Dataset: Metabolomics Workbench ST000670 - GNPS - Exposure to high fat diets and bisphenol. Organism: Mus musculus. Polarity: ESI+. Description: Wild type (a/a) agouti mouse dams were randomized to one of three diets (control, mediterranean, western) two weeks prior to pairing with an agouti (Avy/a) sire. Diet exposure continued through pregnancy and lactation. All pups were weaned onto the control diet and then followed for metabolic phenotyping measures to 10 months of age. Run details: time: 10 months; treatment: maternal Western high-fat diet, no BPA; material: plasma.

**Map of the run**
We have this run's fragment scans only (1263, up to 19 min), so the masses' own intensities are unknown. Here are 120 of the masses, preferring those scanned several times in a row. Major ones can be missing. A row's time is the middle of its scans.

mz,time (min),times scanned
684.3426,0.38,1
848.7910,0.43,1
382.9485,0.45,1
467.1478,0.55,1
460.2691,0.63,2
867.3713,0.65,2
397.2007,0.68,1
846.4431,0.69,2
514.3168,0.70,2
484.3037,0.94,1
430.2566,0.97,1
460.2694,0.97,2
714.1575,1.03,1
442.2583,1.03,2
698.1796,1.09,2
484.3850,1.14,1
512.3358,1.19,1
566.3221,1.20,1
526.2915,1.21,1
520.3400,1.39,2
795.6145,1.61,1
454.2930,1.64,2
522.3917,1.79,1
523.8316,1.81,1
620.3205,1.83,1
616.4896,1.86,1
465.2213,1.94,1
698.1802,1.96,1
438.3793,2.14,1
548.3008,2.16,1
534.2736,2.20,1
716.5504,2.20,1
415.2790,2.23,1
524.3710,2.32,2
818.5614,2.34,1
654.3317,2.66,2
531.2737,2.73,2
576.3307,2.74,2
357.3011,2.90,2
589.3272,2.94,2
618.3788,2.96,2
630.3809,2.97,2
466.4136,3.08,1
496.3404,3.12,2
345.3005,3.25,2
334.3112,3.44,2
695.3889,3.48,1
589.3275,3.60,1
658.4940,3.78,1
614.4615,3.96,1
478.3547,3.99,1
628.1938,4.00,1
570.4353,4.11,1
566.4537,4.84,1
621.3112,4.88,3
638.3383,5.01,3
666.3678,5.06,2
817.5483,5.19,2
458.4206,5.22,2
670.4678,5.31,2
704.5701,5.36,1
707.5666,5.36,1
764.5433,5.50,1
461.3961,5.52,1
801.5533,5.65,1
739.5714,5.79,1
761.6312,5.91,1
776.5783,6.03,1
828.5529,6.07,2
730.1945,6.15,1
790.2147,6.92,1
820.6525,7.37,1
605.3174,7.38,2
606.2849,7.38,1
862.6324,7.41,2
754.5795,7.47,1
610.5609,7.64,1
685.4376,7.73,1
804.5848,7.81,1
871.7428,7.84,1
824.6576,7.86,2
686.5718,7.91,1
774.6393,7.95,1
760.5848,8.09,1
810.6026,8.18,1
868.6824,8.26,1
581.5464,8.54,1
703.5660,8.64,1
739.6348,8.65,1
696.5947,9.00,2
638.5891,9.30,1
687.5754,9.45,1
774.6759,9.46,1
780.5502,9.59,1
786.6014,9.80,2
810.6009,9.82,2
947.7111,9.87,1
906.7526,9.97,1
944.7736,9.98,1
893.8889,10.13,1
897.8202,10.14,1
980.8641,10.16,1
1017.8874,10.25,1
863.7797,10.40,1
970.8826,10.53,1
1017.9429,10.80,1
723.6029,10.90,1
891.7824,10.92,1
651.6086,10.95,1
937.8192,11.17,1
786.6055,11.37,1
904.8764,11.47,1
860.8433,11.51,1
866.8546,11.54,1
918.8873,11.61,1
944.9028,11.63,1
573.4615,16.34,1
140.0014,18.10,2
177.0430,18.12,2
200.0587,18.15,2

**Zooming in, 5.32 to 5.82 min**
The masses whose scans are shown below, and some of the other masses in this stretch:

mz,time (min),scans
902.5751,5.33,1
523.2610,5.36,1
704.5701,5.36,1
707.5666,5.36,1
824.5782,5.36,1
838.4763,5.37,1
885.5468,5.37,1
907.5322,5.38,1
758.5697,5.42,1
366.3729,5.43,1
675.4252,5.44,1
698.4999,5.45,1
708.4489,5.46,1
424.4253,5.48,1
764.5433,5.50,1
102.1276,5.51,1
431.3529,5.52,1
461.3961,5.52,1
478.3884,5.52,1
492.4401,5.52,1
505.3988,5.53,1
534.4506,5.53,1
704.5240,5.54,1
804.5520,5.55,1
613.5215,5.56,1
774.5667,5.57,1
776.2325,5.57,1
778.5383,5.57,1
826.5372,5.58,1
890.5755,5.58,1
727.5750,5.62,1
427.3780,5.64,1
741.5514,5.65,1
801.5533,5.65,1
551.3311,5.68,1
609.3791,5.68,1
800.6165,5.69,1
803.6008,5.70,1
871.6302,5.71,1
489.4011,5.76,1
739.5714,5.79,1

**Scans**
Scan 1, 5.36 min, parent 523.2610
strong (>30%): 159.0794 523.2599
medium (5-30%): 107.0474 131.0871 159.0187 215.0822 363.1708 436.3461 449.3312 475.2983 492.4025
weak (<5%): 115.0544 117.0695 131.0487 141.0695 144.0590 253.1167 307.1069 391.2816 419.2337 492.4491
Fragments with one fitting formula: 141.0695 C11H9+, 117.0695 C9H9+, 115.0544 C9H7+.

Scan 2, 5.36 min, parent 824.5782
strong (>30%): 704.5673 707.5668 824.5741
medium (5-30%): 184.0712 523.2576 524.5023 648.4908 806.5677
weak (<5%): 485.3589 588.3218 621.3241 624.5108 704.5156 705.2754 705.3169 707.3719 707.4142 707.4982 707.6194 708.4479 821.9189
Ion formula probably C46H83NO9P+. This scan alone may not settle the call.

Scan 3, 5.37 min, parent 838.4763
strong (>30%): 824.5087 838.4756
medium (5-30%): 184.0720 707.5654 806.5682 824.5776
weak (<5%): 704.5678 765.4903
Ion formula probably C48H69KN3O7+. This ion alone may not settle the call.

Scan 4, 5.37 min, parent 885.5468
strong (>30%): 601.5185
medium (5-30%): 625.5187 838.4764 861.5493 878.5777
Ion formula probably C47H82O13P+. This ion alone may not settle the call.
Peak formulas, by exact mass: m/z 601.5185 C39H69O4+

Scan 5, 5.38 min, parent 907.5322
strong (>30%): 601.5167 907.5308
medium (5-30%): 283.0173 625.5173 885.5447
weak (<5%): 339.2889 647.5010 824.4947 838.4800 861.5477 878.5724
Probably PI 38:5, C47H81O13P, as [M+Na]+.

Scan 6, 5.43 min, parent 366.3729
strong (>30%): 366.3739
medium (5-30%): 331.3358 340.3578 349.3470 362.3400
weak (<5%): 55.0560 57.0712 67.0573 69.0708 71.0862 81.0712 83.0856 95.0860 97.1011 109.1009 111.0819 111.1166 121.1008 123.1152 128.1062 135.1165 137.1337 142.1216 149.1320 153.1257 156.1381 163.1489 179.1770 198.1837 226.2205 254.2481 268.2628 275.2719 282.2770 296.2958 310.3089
A weak lead: FA 24:1 amide, C24H47NO, [M+H]+.
Peak formulas, by exact mass: m/z 366.3739 precursor | m/z 349.3470 C24H45O+ loss of NH3 | m/z 340.3578 C22H46NO+ loss of C2H2 | m/z 331.3358 C24H43+ loss of H2O + NH3 | m/z 310.3089 C20H40NO+ loss of C4H8 | m/z 296.2958 C19H38NO+ loss of C5H10 | m/z 282.2770 C18H36NO+ loss of C6H12 | m/z 268.2628 C17H34NO+ loss of C7H14 | m/z 254.2481 C16H32NO+ loss of C8H16 | m/z 198.1837 C12H24NO+ loss of C12H24 | m/z 163.1489 C12H19+ | m/z 156.1381 C9H18NO+ | m/z 149.1320 C11H17+ | m/z 142.1216 C8H16NO+ | m/z 137.1337 C10H17+ | m/z 135.1165 C10H15+ | m/z 128.1062 C7H14NO+ | m/z 121.1008 C9H13+ | m/z 111.1166 C8H15+ | m/z 109.1009 C8H13+ | m/z 97.1011 C7H13+ | m/z 95.0860 C7H11+ | m/z 83.0856 C6H11+ | m/z 71.0862 C5H11+ | m/z 69.0708 C5H9+ | m/z 57.0712 C4H9+

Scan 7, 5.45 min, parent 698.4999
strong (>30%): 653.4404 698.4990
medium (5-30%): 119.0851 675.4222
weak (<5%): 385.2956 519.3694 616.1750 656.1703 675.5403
Neutral losses: C2H7N to 653.4404. Fragments with one fitting formula: 119.0851 C9H11+.

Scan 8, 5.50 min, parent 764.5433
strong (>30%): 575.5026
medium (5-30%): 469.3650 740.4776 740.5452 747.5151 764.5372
Ion formula probably C40H79NO10P+. Likely class: Glycerophospholipids.
Peak formulas, by exact mass: m/z 764.5372 precursor | m/z 747.5151 C40H76O10P+ loss of NH3 | m/z 575.5026 C37H67O4+ | m/z 469.3650 C24H54O6P+

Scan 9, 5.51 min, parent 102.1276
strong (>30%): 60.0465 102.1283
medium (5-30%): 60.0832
Ion formula probably C6H16N+.

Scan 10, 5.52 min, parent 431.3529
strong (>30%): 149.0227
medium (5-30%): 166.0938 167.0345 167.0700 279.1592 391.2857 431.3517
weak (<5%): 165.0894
Ion formula probably C28H47O3+.
Peak formulas, by exact mass: m/z 431.3517 precursor | m/z 167.0700 C9H11O3+ | m/z 149.0227 C8H5O3+

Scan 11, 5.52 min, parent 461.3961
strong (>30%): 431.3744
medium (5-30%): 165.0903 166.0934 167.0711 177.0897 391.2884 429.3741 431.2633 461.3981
Ion formula probably C30H53O3+. This scan alone may not settle the call. Some main peaks are unassigned, so the spectrum may be mixed.

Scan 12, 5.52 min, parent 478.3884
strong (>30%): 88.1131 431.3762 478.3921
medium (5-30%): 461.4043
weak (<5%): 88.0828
Ion formula probably C29H52NO4+. This scan alone may not settle the call.

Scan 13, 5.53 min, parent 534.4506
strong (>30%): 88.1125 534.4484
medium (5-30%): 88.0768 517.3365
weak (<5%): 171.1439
Ion formula probably C33H60NO4+. This scan alone may not settle the call.
Peak formulas, by exact mass: m/z 534.4484 precursor | m/z 88.1125 C5H14N+ | m/z 88.0768 C4H10NO+

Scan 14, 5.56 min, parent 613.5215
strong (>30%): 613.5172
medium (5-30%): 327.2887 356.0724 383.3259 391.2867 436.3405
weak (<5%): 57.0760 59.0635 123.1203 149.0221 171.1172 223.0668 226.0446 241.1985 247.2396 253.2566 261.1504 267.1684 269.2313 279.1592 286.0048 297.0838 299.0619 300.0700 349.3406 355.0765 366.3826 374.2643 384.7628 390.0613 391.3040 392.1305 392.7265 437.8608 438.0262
Ion formula probably C40H69O4+.

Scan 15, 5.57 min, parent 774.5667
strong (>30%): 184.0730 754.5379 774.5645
Ion formula probably C42H81NO9P+.

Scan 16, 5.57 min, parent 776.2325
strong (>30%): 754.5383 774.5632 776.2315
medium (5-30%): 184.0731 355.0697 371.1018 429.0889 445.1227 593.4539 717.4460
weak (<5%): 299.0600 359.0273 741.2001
Likely siloxane background ion. This scan alone may not settle the call.

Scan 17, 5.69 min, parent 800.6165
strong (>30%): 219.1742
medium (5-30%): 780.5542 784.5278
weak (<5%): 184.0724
Ion formula probably C45H87NO8P+. Likely class: Glycerophospholipids.
Peak formulas, by exact mass: m/z 219.1742 C15H23O+ | m/z 184.0724 C5H15NO4P+

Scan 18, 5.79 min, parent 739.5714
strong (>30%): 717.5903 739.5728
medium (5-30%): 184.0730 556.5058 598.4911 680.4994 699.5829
Ion formula probably C40H81N2NaO6P+.
Peak formulas, by exact mass: m/z 739.5728 precursor | m/z 680.4994 C37H72NNaO6P+ loss of C3H9N

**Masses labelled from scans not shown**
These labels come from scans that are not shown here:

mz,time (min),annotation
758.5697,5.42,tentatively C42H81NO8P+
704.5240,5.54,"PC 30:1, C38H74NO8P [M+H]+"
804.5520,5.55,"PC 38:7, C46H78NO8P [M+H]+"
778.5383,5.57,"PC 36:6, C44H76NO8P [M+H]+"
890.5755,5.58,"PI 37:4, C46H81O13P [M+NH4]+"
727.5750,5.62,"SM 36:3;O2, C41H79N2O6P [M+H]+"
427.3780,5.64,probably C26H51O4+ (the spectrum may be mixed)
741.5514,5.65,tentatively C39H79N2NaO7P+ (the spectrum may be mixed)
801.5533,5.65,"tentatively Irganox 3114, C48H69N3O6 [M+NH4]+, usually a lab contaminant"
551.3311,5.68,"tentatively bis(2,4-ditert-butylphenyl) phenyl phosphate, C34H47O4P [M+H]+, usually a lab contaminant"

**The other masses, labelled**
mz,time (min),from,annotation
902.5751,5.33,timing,probably [M+NH4]+ of the molecule that gives 907.5322 (likely PI 38:5)
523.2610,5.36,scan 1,unknown
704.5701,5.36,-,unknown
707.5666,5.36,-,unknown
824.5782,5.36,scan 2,tentatively C46H83NO9P+
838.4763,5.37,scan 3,tentatively C48H69KN3O7+
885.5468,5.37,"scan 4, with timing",probably [M+H]+ of the molecule that gives 907.5322 (likely PI 38:5)
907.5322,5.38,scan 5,"likely PI 38:5, C47H81O13P [M+Na]+"
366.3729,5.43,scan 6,"tentatively FA 24:1 amide, C24H47NO [M+H]+, usually a lab contaminant"
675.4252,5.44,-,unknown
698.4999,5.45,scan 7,unknown
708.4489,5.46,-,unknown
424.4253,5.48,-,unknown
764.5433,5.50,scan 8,tentatively C40H79NO10P+
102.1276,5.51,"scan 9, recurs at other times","tentatively C6H16N+ (perhaps background, or a peak's tail)"
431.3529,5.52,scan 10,tentatively C28H47O3+
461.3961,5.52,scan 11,tentatively C30H53O3+ (the spectrum may be mixed)
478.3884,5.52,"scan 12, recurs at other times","tentatively C29H52NO4+ (perhaps background, or a peak's tail)"
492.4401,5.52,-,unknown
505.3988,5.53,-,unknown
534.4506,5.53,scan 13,tentatively C33H60NO4+
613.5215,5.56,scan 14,tentatively C40H69O4+
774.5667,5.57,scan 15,tentatively C42H81NO9P+
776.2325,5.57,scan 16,probably a siloxane background ion
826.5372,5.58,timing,probably [M+Na]+ of the molecule that gives 804.5520 (PC 38:7)
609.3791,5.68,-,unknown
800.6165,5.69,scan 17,tentatively C45H87NO8P+
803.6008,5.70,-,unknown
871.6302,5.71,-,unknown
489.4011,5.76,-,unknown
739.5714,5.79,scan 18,tentatively C40H81N2NaO6P+

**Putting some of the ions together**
- At 5.38 min, 3 masses probably come from one molecule, likely PI 38:5 (C47H81O13P): 907.5322 [M+Na]+, 885.5468 [M+H]+ and 902.5751 [M+NH4]+.
- At 5.55 min, 2 masses probably come from one molecule, PC 38:7 (C46H78NO8P): 804.5520 [M+H]+ and 826.5372 [M+Na]+.